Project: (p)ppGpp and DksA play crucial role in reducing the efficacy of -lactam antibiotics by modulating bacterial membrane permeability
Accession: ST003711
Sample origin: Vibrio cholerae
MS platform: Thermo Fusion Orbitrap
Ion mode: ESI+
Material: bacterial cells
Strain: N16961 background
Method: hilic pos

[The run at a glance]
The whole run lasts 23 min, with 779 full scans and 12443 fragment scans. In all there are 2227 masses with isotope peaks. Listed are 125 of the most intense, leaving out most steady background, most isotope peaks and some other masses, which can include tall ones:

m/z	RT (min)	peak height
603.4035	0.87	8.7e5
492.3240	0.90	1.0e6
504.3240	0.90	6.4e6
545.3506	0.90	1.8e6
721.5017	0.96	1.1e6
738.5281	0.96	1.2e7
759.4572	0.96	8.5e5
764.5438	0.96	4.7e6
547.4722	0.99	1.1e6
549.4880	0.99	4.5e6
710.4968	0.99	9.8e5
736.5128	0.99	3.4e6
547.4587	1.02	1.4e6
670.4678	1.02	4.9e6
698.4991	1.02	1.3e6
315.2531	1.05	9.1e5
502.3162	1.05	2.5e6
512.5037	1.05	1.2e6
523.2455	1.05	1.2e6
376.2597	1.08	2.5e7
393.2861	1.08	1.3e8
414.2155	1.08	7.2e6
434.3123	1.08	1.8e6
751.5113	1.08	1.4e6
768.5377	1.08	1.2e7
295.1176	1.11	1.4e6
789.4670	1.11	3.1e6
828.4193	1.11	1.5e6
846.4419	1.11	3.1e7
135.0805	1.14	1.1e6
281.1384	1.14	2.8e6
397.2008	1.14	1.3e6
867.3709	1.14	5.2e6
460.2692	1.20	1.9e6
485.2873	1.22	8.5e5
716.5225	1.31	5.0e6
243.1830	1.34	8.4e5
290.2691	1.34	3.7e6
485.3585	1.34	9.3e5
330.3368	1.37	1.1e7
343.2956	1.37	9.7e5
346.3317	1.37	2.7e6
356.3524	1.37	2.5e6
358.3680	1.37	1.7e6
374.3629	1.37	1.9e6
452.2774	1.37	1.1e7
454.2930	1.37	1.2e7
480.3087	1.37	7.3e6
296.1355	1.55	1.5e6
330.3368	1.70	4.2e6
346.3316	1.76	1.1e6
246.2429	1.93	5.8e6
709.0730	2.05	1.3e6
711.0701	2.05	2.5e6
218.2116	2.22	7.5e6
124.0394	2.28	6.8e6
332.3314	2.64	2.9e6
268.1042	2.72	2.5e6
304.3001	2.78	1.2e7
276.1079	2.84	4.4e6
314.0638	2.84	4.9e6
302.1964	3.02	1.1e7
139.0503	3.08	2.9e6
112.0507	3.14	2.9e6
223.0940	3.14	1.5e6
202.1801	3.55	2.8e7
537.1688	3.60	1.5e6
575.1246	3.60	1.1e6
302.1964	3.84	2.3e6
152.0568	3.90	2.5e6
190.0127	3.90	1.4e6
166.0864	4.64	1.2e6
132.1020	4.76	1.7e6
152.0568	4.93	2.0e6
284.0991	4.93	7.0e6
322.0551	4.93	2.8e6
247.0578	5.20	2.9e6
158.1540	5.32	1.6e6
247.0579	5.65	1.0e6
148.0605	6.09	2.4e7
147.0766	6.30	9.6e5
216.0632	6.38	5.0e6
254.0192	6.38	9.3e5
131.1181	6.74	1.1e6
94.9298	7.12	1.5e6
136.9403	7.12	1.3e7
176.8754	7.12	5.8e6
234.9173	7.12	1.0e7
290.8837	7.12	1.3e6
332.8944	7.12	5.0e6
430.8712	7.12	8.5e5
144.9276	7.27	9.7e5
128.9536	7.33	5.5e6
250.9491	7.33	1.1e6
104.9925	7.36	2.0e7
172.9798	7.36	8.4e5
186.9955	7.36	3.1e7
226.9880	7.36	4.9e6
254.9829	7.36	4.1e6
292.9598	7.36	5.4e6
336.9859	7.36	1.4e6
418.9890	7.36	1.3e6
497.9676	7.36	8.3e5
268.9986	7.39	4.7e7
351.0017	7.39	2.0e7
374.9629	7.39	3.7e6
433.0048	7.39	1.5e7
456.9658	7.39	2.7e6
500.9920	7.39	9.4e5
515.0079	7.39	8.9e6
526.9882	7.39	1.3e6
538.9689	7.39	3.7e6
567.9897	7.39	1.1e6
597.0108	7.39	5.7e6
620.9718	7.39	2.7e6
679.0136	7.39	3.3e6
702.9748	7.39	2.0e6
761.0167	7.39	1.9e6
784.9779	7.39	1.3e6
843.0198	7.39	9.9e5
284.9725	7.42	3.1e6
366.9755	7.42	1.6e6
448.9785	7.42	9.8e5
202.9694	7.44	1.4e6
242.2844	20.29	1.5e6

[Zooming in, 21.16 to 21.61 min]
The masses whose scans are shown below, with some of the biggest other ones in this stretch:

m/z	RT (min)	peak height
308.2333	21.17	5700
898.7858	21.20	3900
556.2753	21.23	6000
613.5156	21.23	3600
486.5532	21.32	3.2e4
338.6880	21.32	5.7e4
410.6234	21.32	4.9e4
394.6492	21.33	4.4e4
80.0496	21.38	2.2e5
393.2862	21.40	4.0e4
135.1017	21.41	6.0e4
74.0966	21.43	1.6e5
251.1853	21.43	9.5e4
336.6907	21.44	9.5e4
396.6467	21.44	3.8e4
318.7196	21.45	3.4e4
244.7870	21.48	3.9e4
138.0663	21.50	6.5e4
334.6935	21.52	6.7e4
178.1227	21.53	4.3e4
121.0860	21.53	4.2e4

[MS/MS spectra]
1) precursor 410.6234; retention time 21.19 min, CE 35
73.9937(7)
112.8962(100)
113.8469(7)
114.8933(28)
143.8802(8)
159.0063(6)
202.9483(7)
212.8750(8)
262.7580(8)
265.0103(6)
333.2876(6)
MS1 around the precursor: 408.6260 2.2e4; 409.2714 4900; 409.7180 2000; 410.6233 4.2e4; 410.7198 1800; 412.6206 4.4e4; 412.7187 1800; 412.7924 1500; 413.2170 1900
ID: Reads as inorganic or metal-containing ion. A better scan would help confirm this.

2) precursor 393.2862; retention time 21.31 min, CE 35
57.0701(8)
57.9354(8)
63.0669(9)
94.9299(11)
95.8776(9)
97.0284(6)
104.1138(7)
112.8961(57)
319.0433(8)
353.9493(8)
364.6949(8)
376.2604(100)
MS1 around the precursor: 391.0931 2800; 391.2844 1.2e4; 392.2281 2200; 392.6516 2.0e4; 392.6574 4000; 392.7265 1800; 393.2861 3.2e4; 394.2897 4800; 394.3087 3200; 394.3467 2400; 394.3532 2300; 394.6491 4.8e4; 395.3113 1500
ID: Ion formula probably C21H37N4O3+. A better scan would help confirm this.
Peaks: 376.2604 C21H34N3O3+ loss of NH3; 97.0284 C5H5O2+; 57.0701 C4H9+

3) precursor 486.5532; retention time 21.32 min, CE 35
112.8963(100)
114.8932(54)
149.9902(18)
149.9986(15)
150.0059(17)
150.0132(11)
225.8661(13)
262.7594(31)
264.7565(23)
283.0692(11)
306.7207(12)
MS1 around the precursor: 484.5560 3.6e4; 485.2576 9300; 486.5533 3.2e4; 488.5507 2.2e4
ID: Reads as inorganic or metal-containing ion.

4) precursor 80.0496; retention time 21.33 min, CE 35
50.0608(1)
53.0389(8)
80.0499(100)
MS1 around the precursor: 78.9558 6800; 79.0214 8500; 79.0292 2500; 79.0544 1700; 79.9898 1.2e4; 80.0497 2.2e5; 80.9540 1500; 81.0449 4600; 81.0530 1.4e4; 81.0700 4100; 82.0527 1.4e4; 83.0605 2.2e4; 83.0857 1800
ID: Ion formula C5H6N+; adduct and structure open. A better scan would help confirm this.
Peaks: 80.0499 C5H6N+ (precursor); 53.0389 C4H5+ loss of HCN

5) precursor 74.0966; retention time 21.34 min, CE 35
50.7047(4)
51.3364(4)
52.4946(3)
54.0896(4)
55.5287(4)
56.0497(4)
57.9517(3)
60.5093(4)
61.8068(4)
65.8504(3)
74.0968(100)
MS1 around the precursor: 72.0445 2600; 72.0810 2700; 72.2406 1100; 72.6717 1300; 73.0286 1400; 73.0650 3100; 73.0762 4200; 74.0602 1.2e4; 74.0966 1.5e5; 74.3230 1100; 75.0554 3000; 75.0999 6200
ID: Ion formula probably C4H12N+. A better scan would help confirm this.

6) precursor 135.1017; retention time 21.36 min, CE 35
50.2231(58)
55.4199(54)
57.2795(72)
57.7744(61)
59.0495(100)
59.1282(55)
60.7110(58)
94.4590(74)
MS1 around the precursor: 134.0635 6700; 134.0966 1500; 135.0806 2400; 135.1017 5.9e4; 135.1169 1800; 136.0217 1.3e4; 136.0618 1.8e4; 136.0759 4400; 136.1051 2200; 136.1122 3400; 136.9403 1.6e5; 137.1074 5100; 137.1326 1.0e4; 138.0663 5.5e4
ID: Ion formula C6H15O3+; adduct and structure open. A better scan would help confirm this. Much of the strong signal is not assigned to this ion.

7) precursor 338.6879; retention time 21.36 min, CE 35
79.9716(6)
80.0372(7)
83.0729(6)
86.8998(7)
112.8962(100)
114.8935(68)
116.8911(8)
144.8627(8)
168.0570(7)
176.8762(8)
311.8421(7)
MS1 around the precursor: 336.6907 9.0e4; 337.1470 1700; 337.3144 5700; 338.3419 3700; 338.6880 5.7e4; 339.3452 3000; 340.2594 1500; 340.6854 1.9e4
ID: Reads as inorganic or metal-containing ion. A better scan would help confirm this.

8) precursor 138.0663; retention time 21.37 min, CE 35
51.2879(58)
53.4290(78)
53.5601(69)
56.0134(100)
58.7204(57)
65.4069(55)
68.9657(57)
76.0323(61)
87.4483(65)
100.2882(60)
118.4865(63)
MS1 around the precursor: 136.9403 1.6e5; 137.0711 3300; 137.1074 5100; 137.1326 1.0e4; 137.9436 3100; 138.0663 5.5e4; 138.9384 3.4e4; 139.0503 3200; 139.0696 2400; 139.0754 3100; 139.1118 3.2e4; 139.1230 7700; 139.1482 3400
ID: Ion formula C6H8N3O+; adduct and structure open. Much of the strong signal is not assigned to this ion.

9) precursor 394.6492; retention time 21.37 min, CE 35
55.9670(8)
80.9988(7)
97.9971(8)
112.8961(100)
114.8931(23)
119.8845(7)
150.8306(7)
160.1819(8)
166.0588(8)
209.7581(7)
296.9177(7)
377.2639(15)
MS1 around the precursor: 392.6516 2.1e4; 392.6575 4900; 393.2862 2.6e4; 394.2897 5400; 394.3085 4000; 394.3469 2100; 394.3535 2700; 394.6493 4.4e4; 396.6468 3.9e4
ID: Reads as inorganic or metal-containing ion. A better scan would help confirm this.

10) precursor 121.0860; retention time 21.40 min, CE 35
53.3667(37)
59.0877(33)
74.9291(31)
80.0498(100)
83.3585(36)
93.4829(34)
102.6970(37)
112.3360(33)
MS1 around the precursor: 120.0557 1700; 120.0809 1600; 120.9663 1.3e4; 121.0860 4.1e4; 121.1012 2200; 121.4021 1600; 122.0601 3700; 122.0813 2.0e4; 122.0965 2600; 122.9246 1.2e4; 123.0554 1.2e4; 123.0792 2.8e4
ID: Likely formula C5H12O3 ([M+H]+, ion C5H13O3+). Much of the strong signal is not assigned to this ion.

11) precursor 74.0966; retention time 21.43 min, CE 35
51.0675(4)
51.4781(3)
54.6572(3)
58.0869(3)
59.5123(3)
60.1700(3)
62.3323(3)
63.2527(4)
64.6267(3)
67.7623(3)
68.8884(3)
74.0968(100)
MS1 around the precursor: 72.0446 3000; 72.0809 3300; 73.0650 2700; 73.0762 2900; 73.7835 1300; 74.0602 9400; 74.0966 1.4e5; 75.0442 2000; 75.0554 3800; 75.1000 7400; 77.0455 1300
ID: Ion formula probably C4H12N+.

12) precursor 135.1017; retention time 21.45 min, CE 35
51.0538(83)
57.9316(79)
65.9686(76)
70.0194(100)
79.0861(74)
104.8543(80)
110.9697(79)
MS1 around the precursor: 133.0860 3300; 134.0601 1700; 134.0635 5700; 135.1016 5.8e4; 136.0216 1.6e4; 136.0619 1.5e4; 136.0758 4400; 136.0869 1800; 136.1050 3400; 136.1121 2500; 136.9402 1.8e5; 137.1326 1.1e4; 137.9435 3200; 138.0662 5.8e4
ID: Likely formula C6H14O3 ([M+H]+, ion C6H15O3+). Much of the strong signal is not assigned to this ion.

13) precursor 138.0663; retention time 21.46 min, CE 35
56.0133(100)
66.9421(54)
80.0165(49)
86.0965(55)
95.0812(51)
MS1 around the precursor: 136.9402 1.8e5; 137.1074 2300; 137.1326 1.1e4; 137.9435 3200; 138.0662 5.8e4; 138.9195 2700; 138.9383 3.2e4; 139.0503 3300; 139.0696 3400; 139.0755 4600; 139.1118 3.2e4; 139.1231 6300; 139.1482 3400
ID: Ion formula C6H8N3O+; adduct and structure open. Much of the strong signal is not assigned to this ion.

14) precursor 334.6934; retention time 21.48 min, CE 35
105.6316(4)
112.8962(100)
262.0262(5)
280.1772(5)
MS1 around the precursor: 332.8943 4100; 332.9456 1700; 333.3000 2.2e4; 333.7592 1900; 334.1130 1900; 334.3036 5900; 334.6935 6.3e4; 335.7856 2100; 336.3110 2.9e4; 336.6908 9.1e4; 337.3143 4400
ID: Reads as inorganic or metal-containing ion. A better scan would help confirm this.

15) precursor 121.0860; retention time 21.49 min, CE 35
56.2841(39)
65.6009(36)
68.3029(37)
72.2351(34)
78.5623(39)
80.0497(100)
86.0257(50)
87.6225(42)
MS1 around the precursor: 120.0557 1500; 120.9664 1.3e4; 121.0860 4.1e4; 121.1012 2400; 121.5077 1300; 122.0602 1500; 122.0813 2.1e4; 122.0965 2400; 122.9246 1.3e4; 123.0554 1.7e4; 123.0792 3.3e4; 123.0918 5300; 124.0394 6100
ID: Ion formula probably C5H13O3+. A better scan would help confirm this. Much of the strong signal is not assigned to this ion.

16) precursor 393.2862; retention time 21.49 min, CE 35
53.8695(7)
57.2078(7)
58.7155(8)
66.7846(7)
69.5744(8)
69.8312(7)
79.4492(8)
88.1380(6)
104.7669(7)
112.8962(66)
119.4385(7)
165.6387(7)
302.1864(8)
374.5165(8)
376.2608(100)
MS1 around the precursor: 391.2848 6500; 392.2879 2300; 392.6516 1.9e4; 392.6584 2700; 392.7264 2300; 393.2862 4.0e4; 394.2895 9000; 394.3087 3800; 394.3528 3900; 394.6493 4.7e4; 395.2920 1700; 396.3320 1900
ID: Ion formula probably C21H37N4O3+. A better scan would help confirm this.
Peaks: 376.2608 C21H34N3O3+ loss of NH3

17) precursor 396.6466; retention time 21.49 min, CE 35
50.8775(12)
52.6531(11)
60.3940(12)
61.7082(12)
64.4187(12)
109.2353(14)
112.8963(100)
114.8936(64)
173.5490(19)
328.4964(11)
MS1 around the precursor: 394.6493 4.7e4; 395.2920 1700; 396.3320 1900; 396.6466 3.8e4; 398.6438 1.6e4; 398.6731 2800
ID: Reads as inorganic or metal-containing ion. A better scan would help confirm this.

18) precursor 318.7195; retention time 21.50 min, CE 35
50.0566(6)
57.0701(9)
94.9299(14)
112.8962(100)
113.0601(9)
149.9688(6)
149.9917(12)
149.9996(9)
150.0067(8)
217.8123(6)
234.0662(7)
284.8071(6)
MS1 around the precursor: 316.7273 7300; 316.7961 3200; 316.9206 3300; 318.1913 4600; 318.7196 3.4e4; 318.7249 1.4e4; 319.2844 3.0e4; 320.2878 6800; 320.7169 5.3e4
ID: Reads as inorganic or metal-containing ion. The spectrum may be mixed.

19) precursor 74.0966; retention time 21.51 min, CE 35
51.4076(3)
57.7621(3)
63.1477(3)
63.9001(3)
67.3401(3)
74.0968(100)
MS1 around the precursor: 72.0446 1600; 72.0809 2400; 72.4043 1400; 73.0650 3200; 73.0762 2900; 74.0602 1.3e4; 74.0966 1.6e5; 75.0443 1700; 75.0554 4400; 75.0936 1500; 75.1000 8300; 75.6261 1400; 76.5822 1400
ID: Ion formula probably C4H12N+. A better scan would help confirm this.

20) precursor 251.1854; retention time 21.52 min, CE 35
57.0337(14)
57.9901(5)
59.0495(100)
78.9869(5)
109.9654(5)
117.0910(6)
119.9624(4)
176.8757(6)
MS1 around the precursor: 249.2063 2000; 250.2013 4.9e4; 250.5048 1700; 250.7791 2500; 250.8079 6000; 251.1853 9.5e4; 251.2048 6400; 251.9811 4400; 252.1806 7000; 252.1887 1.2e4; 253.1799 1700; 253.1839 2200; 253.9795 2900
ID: Tentatively Tetrapropylene glycol, CC(O)COC(C)COC(C)COC(C)CO (C12H26O5, [M+H]+). Class: Organooxygen compounds.
Peaks: 117.0910 C6H13O2+; 59.0495 C3H7O+; 57.0337 C3H5O+
Structure candidates for C12H26O5 [M+H]+, most likely first: Tetrapropylene glycol, CC(O)COC(C)COC(C)COC(C)CO, p=53%; CC(O)COC(C)COCC(C)OCC(C)O, p=6%; 1-[2-[2-(2-hydroxypropoxy)propoxy]propoxy]propan-2-ol, CC(O)COCC(C)OCC(C)OCC(C)O, p=5%; CC(O)COCC(C)OC(C)COCC(C)O, p=5%; 3-[3-[3-(3-hydroxypropoxy)propoxy]propoxy]propan-1-ol, OCCCOCCCOCCCOCCCO, p=5%; other, p=26%

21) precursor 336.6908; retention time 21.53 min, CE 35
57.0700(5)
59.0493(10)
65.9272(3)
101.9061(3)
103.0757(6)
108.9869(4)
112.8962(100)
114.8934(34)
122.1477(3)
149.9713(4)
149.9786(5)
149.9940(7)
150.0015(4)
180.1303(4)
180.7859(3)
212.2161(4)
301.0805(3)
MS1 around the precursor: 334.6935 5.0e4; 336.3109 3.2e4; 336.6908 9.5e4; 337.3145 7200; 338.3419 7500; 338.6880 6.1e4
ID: Reads as inorganic or metal-containing ion.

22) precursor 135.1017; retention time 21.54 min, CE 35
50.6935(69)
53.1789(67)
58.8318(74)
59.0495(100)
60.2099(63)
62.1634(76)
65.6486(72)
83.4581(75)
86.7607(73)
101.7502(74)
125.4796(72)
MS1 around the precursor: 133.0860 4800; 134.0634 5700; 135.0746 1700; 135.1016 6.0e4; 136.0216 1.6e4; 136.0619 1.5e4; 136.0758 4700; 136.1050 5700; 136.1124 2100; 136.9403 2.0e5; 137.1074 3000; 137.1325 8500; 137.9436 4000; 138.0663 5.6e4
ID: Ion formula C6H15O3+; adduct and structure open. A better scan would help confirm this. Much of the strong signal is not assigned to this ion.

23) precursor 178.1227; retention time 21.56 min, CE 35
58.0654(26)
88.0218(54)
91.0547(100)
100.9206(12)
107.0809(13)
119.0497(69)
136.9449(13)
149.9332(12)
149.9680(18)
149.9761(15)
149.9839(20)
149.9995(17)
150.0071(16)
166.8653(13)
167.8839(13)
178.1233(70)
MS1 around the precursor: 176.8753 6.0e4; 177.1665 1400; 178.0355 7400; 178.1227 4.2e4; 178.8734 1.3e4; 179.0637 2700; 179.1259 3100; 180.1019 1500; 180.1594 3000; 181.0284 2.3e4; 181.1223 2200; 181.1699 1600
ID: Ion formula C11H16NO+; adduct and structure open. A better scan would help confirm this.

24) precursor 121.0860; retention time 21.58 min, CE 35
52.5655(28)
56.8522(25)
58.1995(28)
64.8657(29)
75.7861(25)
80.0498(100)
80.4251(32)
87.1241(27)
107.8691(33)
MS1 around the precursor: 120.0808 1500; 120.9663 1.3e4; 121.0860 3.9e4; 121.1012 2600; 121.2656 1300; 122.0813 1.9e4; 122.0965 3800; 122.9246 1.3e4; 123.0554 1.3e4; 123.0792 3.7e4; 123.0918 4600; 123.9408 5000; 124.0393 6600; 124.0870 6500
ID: Ion formula probably C5H13O3+. Much of the strong signal is not assigned to this ion.

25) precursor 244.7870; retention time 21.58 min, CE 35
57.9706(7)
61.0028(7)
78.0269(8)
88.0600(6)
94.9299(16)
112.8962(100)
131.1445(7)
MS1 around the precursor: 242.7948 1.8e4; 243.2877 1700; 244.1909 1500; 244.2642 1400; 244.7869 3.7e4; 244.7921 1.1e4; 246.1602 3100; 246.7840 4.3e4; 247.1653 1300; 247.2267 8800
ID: Reads as inorganic or metal-containing ion. A better scan would help confirm this.

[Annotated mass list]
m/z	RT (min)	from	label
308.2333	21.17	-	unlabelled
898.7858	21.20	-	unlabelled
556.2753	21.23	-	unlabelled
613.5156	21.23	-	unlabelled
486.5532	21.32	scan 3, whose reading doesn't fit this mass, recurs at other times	unlabelled (perhaps background, or a peak's tail)
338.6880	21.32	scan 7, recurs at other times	probably an inorganic or metal-containing ion (perhaps background, or a peak's tail)
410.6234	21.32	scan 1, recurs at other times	probably an inorganic or metal-containing ion (perhaps background, or a peak's tail)
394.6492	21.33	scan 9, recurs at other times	probably an inorganic or metal-containing ion (perhaps background, or a peak's tail)
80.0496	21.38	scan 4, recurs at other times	probably C5H6N+ (perhaps background, or a peak's tail)
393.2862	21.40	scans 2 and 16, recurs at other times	tentatively C21H37N4O3+ (perhaps background, or a peak's tail)
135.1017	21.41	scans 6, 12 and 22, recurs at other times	probably C6H14O3 [M+H]+ (the spectrum may be mixed) (perhaps background, or a peak's tail)
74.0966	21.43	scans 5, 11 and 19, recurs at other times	tentatively C4H12N+ (perhaps background, or a peak's tail)
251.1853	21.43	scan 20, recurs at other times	tentatively Tetrapropylene glycol, C12H26O5 [M+H]+, usually a lab contaminant (perhaps background, or a peak's tail)
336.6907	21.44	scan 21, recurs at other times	probably an inorganic or metal-containing ion (perhaps background, or a peak's tail)
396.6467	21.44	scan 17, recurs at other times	probably an inorganic or metal-containing ion (perhaps background, or a peak's tail)
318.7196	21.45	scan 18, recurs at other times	probably an inorganic or metal-containing ion (perhaps background, or a peak's tail)
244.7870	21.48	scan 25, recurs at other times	probably an inorganic or metal-containing ion (perhaps background, or a peak's tail)
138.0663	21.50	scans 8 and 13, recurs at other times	probably C6H8N3O+ (the spectrum may be mixed) (perhaps background, or a peak's tail)
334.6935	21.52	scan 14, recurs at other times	probably an inorganic or metal-containing ion (perhaps background, or a peak's tail)
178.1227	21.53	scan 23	probably C11H16NO+
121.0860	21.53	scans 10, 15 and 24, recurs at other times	probably C5H12O3 [M+H]+ (the spectrum may be mixed) (perhaps background, or a peak's tail)